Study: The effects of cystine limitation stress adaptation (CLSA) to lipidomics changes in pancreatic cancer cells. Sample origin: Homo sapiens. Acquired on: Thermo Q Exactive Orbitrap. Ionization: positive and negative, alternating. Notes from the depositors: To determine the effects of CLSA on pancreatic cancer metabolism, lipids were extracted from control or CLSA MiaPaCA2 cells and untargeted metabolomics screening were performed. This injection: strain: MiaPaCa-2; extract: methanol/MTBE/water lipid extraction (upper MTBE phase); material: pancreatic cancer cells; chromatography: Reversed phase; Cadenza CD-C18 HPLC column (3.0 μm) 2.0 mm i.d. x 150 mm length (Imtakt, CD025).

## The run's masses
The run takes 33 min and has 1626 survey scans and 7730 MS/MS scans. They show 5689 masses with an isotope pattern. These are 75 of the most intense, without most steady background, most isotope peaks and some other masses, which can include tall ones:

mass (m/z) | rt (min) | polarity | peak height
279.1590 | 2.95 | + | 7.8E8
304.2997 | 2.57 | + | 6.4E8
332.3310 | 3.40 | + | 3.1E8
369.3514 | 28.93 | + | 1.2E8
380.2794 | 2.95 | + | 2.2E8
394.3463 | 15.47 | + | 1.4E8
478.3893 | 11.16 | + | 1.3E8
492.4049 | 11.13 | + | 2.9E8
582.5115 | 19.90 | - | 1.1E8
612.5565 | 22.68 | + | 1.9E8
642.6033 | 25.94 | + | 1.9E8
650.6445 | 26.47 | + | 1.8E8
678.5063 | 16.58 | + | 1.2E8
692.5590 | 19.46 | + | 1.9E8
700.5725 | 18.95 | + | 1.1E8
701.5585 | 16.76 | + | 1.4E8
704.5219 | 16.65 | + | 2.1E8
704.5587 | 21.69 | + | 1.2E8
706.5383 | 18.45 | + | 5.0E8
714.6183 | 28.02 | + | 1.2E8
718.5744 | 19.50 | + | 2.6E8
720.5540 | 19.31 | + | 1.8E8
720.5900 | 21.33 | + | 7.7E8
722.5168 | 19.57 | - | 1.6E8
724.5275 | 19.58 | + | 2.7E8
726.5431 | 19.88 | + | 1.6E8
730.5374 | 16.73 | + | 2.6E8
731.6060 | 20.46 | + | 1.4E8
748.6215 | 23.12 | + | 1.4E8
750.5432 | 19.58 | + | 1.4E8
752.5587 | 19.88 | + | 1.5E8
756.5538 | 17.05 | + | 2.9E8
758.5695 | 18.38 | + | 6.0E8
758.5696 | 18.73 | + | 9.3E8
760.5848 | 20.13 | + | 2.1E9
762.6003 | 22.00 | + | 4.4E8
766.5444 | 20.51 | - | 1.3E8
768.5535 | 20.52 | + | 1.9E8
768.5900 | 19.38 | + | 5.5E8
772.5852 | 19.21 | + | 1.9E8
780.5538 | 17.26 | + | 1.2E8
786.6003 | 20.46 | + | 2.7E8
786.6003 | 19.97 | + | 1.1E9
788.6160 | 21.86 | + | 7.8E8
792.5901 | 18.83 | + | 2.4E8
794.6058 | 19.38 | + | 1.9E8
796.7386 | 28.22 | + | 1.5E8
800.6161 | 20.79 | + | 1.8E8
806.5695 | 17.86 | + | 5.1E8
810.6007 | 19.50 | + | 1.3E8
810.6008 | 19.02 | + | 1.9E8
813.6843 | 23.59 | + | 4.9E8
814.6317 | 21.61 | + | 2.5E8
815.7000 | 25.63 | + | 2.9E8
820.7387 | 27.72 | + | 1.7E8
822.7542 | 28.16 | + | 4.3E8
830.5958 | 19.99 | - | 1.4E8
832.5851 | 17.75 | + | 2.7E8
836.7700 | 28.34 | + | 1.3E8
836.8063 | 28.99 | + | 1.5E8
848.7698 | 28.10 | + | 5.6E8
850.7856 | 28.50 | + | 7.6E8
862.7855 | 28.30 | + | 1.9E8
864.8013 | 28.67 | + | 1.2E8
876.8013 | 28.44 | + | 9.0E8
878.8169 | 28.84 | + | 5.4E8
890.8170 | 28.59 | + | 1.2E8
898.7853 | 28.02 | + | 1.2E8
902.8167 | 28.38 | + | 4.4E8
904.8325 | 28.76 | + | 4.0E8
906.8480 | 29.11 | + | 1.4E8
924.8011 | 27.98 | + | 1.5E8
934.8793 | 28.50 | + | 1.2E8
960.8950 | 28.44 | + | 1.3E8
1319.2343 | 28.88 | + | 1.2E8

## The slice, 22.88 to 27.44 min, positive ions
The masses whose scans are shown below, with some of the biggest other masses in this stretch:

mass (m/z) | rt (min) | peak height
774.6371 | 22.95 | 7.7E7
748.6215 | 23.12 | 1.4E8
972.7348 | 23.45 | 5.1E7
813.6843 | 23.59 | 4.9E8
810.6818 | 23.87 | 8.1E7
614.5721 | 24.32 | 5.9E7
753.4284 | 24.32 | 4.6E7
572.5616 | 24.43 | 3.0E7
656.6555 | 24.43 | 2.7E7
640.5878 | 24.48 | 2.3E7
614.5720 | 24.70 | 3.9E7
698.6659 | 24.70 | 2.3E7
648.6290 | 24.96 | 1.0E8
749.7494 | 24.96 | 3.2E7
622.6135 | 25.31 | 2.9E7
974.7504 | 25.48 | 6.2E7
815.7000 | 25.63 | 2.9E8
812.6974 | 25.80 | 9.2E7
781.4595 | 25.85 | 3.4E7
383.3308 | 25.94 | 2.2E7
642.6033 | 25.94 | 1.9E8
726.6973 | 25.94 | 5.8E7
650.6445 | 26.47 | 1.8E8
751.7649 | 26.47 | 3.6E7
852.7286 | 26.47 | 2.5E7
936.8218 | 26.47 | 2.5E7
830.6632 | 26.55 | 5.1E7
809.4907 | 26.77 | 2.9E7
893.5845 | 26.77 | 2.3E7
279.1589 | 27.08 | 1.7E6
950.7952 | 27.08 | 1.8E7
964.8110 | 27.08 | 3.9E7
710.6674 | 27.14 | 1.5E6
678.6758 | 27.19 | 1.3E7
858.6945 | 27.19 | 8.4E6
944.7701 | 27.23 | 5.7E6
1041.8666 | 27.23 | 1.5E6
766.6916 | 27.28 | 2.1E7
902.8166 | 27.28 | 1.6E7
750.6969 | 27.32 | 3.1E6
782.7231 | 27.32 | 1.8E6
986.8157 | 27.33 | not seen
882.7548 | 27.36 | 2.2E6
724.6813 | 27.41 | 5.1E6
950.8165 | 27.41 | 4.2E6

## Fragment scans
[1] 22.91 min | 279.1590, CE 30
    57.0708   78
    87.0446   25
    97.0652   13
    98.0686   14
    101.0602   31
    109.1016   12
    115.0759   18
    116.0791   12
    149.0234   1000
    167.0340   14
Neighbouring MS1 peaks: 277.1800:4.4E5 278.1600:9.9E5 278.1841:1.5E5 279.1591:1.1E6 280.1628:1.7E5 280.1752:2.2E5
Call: Likely formula C16H22O4 ([M+H]+, ion C16H23O4+). Estimated probability 0.99. Likely class: Benzene and substituted derivatives.
Peak formulas, by exact mass: 57.0708 C4H9+; 149.0234 C8H5O3+

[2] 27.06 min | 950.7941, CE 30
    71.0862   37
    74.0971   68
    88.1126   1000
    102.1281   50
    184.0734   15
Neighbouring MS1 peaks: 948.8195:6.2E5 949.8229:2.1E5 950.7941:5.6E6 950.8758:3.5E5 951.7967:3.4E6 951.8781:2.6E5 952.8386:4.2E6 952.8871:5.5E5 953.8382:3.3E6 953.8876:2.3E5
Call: Fragments with one fitting formula: 88.1126 C5H14N+, 74.0971 C4H12N+. No confident formula. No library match.

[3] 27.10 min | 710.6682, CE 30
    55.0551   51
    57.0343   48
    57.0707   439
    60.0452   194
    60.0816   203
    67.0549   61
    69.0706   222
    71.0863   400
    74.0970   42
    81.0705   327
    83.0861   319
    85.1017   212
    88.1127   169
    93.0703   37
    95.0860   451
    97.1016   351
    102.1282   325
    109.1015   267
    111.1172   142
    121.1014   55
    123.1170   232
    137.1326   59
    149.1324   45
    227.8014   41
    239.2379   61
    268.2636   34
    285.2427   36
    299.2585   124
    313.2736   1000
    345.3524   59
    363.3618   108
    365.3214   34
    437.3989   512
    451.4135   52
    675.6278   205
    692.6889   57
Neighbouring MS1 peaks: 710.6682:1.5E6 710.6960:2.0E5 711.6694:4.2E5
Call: Ion formula C44H88NO5+; adduct and structure open. Estimated probability 0.96. Likely class: Glycerolipids.
Peak formulas, by exact mass: 55.0551 C4H7+; 57.0343 C3H5O+; 57.0707 C4H9+; 67.0549 C5H7+; 69.0706 C5H9+; 71.0863 C5H11+; 81.0705 C6H9+; 83.0861 C6H11+; 85.1017 C6H13+; 95.0860 C7H11+; 97.1016 C7H13+; 109.1015 C8H13+; 111.1172 C8H15+; 121.1014 C9H13+; 123.1170 C9H15+; 137.1326 C10H17+; 149.1324 C11H17+; 239.2379 C16H31O+; 299.2585 C18H35O3+; 313.2736 C19H37O3+; 345.3524 C25H45+; 363.3618 C25H47O+; 437.3989 C28H53O3+; 451.4135 C29H55O3+; 675.6278 C44H83O4+

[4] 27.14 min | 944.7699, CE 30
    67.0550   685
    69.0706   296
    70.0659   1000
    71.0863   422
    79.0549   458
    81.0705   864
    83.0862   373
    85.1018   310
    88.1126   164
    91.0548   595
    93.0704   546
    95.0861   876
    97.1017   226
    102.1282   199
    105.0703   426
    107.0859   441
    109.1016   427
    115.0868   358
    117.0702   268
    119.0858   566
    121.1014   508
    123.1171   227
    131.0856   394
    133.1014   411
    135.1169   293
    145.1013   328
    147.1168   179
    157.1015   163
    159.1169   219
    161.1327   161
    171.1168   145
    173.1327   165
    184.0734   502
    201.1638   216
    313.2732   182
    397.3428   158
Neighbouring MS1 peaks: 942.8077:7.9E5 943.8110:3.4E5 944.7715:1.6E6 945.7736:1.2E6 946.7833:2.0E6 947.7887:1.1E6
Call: Level 4: C61H102NO6+.
Peak formulas, by exact mass: 67.0550 C5H7+; 69.0706 C5H9+; 70.0659 C4H8N+; 71.0863 C5H11+; 79.0549 C6H7+; 81.0705 C6H9+; 83.0862 C6H11+; 85.1018 C6H13+; 88.1126 C5H14N+; 91.0548 C7H7+; 93.0704 C7H9+; 95.0861 C7H11+; 97.1017 C7H13+; 102.1282 C6H16N+; 105.0703 C8H9+; 107.0859 C8H11+; 109.1016 C8H13+; 117.0702 C9H9+; 119.0858 C9H11+; 121.1014 C9H13+; 123.1171 C9H15+; 131.0856 C10H11+; 133.1014 C10H13+; 135.1169 C10H15+; 145.1013 C11H13+; 147.1168 C11H15+; 157.1015 C12H13+; 159.1169 C12H15+; 161.1327 C12H17+; 171.1168 C13H15+; 173.1327 C13H17+; 201.1638 C15H21+; 313.2732 C19H37O3+

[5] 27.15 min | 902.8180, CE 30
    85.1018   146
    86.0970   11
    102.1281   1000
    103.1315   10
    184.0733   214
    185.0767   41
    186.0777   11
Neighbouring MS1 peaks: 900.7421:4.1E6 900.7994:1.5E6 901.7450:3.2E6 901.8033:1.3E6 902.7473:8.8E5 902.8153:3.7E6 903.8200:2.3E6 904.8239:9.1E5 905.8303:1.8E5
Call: Ion formula C57H108NO6+; adduct and structure open. Estimated probability 0.98. Likely class: Glycerolipids.
Peak formulas, by exact mass: 85.1018 C6H13+

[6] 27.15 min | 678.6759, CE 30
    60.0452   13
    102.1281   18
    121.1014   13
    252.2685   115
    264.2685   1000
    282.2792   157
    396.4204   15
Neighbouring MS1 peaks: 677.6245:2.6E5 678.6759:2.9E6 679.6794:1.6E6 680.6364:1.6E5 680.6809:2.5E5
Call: Fragments are those of a ceramide. Mass fits Cer 18:1;O2/26:0, C44H87NO3, as [M+H]+.
Peak formulas, by exact mass: 252.2685 C17H34N+; 264.2685 C18H34N+; 282.2792 C18H36NO+

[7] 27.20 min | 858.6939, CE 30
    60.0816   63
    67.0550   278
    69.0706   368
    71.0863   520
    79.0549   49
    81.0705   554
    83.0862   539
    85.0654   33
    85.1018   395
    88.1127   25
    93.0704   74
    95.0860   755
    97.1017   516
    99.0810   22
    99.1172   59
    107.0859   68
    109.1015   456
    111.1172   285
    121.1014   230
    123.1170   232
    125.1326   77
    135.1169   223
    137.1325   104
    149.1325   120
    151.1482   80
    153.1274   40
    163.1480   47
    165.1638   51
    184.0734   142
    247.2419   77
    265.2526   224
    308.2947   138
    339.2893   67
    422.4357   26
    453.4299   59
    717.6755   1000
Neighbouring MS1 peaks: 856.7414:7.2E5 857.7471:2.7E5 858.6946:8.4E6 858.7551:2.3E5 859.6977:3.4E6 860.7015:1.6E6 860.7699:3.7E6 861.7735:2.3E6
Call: Ion formula C49H97NO8P+; adduct and structure open. Estimated probability 0.97. Likely class: Glycerophospholipids.
Peak formulas, by exact mass: 60.0816 C3H10N+; 67.0550 C5H7+; 69.0706 C5H9+; 71.0863 C5H11+; 79.0549 C6H7+; 81.0705 C6H9+; 83.0862 C6H11+; 85.1018 C6H13+; 93.0704 C7H9+; 95.0860 C7H11+; 97.1017 C7H13+; 99.1172 C7H15+; 107.0859 C8H11+; 109.1015 C8H13+; 111.1172 C8H15+; 121.1014 C9H13+; 123.1170 C9H15+; 125.1326 C9H17+; 135.1169 C10H15+; 137.1325 C10H17+; 149.1325 C11H17+; 151.1482 C11H19+; 163.1480 C12H19+; 165.1638 C12H21+; 184.0734 C5H15NO4P+; 247.2419 C18H31+; 265.2526 C18H33O+; 308.2947 C20H38NO+; 339.2893 C21H39O3+; 453.4299 C29H57O3+; 717.6755 C47H89O4+

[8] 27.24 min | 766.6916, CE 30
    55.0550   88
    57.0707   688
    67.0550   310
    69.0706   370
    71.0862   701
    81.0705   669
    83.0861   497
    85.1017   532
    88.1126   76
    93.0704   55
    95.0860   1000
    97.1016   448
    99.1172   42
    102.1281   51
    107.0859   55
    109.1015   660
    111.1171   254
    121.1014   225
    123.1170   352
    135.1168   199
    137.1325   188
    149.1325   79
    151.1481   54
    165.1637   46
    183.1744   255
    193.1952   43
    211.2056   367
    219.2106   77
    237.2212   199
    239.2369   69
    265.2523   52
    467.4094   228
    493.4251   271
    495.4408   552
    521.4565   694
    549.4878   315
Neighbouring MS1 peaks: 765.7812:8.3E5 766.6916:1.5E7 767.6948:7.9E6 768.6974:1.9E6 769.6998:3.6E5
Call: Level 3: TG 44:1 | C47H88O6 | [M+NH4]+.
Peak formulas, by exact mass: 55.0550 C4H7+; 57.0707 C4H9+; 67.0550 C5H7+; 69.0706 C5H9+; 71.0862 C5H11+; 81.0705 C6H9+; 83.0861 C6H11+; 85.1017 C6H13+; 88.1126 C5H14N+; 93.0704 C7H9+; 95.0860 C7H11+; 97.1016 C7H13+; 99.1172 C7H15+; 102.1281 C6H16N+; 107.0859 C8H11+; 109.1015 C8H13+; 111.1171 C8H15+; 121.1014 C9H13+; 123.1170 C9H15+; 135.1168 C10H15+; 137.1325 C10H17+; 149.1325 C11H17+; 151.1481 C11H19+; 165.1637 C12H21+; 183.1744 C12H23O+; 193.1952 C14H25+; 211.2056 C14H27O+; 219.2106 C16H27+; 237.2212 C16H29O+; 239.2369 C16H31O+; 265.2523 C18H33O+; 467.4094 C29H55O4+; 493.4251 C31H57O4+; 495.4408 C31H59O4+; 521.4565 C33H61O4+; 549.4878 C35H65O4+

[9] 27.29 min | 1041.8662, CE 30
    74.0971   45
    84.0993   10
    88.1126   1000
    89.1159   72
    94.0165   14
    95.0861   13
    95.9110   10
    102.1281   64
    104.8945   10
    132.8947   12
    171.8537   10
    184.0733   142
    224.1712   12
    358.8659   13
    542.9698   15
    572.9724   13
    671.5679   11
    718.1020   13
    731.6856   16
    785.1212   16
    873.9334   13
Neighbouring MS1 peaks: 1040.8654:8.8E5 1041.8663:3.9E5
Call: Fragments with one fitting formula: 102.1281 C6H16N+, 88.1126 C5H14N+. No confident formula. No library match.

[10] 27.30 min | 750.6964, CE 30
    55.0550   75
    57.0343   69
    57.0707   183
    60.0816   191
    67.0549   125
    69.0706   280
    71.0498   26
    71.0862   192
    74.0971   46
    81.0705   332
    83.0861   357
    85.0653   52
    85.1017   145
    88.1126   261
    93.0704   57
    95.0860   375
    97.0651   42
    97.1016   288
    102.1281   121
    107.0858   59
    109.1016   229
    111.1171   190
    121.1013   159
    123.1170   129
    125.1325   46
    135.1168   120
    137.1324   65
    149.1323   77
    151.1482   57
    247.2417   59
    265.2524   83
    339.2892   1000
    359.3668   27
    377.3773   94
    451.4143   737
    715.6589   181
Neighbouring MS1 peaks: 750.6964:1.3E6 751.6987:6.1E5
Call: Ion formula C47H92NO5+; adduct and structure open. Estimated probability 1.00. Likely class: Glycerolipids.
Peak formulas, by exact mass: 55.0550 C4H7+; 57.0343 C3H5O+; 57.0707 C4H9+; 67.0549 C5H7+; 69.0706 C5H9+; 71.0862 C5H11+; 81.0705 C6H9+; 83.0861 C6H11+; 85.0653 C5H9O+; 85.1017 C6H13+; 93.0704 C7H9+; 95.0860 C7H11+; 97.0651 C6H9O+; 97.1016 C7H13+; 107.0858 C8H11+; 109.1016 C8H13+; 111.1171 C8H15+; 121.1013 C9H13+; 123.1170 C9H15+; 125.1325 C9H17+; 135.1168 C10H15+; 137.1324 C10H17+; 149.1323 C11H17+; 151.1482 C11H19+; 247.2417 C18H31+; 265.2524 C18H33O+; 339.2892 C21H39O3+; 377.3773 C26H49O+; 451.4143 C29H55O3+; 715.6589 C47H87O4+

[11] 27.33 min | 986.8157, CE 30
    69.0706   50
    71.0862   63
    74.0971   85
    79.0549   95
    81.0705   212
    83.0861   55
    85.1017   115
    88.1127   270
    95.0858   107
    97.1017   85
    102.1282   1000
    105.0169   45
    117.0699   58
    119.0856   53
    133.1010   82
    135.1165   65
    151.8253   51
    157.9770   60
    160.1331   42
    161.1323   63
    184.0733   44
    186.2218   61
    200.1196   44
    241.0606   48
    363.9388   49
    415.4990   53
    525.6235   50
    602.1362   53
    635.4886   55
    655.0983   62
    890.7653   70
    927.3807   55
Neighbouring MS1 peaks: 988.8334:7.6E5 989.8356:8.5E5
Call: Ion formula probably C64H108NO6+. Estimated probability 0.74.
Peak formulas, by exact mass: 69.0706 C5H9+; 71.0862 C5H11+; 79.0549 C6H7+; 81.0705 C6H9+; 83.0861 C6H11+; 85.1017 C6H13+; 95.0858 C7H11+; 97.1017 C7H13+; 117.0699 C9H9+; 119.0856 C9H11+; 133.1010 C10H13+; 135.1165 C10H15+; 160.1331 C8H18NO2+; 161.1323 C12H17+; 186.2218 C12H28N+

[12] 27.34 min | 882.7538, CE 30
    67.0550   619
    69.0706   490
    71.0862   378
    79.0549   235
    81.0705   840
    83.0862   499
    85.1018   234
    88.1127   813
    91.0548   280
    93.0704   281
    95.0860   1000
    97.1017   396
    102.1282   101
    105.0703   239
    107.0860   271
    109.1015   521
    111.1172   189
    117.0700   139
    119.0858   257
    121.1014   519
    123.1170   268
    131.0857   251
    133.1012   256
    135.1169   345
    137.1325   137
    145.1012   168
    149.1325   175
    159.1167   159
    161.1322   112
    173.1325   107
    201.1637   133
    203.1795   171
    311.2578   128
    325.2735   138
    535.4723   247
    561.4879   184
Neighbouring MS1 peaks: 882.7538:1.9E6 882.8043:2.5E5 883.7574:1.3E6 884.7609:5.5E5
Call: Ion formula C56H100NO6+; adduct and structure open. Estimated probability 0.99. Likely class: Glycerolipids.
Peak formulas, by exact mass: 67.0550 C5H7+; 69.0706 C5H9+; 71.0862 C5H11+; 79.0549 C6H7+; 81.0705 C6H9+; 83.0862 C6H11+; 85.1018 C6H13+; 91.0548 C7H7+; 93.0704 C7H9+; 95.0860 C7H11+; 97.1017 C7H13+; 105.0703 C8H9+; 107.0860 C8H11+; 109.1015 C8H13+; 111.1172 C8H15+; 117.0700 C9H9+; 119.0858 C9H11+; 121.1014 C9H13+; 123.1170 C9H15+; 131.0857 C10H11+; 133.1012 C10H13+; 135.1169 C10H15+; 137.1325 C10H17+; 145.1012 C11H13+; 149.1325 C11H17+; 159.1167 C12H15+; 161.1322 C12H17+; 173.1325 C13H17+; 201.1637 C15H21+; 203.1795 C15H23+; 311.2578 C19H35O3+; 325.2735 C20H37O3+; 535.4723 C34H63O4+; 561.4879 C36H65O4+

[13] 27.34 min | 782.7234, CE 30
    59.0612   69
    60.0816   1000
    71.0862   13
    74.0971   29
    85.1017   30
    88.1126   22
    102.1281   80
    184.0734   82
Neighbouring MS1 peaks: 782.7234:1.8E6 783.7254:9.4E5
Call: Ion formula C48H96NO6+; adduct and structure open. Estimated probability 0.97.

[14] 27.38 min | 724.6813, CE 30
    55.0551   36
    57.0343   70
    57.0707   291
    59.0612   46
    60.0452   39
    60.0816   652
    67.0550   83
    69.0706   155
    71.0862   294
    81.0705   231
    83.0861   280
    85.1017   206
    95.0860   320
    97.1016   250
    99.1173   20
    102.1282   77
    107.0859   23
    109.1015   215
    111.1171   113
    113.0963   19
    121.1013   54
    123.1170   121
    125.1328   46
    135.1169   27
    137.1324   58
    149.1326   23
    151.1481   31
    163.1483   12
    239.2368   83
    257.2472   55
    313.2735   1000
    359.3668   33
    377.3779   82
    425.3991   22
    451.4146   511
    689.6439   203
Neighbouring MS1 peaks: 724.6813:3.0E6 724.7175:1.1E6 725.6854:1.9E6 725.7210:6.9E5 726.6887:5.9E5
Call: Ion formula C45H90NO5+; adduct and structure open. Estimated probability 1.00. Likely class: Glycerolipids.
Peak formulas, by exact mass: 57.0343 C3H5O+; 57.0707 C4H9+; 67.0550 C5H7+; 69.0706 C5H9+; 71.0862 C5H11+; 81.0705 C6H9+; 83.0861 C6H11+; 85.1017 C6H13+; 95.0860 C7H11+; 97.1016 C7H13+; 109.1015 C8H13+; 111.1171 C8H15+; 121.1013 C9H13+; 123.1170 C9H15+; 125.1328 C9H17+; 137.1324 C10H17+; 239.2368 C16H31O+; 257.2472 C16H33O2+; 313.2735 C19H37O3+; 377.3779 C26H49O+; 451.4146 C29H55O3+; 689.6439 C45H85O4+

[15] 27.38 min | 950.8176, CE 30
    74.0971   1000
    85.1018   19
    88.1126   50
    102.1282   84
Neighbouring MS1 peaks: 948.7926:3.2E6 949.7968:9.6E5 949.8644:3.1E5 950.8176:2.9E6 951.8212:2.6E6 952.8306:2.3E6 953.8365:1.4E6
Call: Ion formula C61H108NO6+; adduct and structure open. Estimated probability 0.96. Likely class: Glycerolipids.

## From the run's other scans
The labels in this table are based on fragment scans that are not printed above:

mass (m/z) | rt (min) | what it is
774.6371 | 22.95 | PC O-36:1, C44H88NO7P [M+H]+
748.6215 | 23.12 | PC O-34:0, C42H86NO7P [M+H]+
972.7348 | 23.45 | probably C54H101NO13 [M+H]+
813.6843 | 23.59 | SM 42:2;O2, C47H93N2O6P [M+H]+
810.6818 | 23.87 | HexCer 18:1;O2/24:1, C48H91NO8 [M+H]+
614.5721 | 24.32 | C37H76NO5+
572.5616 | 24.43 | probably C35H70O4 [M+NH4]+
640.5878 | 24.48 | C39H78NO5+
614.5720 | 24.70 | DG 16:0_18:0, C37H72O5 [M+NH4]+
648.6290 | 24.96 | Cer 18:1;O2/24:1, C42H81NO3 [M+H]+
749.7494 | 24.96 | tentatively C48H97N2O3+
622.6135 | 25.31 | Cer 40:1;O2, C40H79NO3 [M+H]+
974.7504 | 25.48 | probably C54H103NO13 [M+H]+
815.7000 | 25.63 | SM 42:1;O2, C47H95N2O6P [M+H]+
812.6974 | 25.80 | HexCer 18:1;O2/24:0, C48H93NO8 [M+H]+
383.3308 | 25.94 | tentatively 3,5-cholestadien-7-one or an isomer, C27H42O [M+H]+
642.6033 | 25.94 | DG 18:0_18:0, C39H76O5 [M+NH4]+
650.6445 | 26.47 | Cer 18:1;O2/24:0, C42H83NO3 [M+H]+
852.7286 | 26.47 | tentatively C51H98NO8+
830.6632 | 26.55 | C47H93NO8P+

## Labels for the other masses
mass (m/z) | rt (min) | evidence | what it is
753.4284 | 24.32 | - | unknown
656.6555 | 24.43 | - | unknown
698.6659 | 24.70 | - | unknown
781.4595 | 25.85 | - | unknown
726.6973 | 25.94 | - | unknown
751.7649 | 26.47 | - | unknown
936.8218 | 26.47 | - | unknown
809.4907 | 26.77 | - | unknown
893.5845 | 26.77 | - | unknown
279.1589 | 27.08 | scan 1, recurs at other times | probably C16H22O4 [M+H]+ (perhaps background, or a peak's tail)
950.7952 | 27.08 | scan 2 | unknown
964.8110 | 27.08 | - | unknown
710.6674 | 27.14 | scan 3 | C44H88NO5+
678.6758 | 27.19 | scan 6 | Cer 18:1;O2/26:0, C44H87NO3 [M+H]+
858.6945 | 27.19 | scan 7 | C49H97NO8P+
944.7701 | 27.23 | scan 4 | C61H102NO6+
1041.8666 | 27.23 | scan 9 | unknown
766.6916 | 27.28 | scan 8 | TG 44:1, C47H88O6 [M+NH4]+
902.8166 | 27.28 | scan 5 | C57H108NO6+
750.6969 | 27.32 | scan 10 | C47H92NO5+
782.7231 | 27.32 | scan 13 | C48H96NO6+
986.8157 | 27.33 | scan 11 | tentatively C64H108NO6+ (not in the survey scan, so doubtful)
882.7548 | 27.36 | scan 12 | C56H100NO6+
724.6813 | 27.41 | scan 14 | C45H90NO5+
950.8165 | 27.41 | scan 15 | C61H108NO6+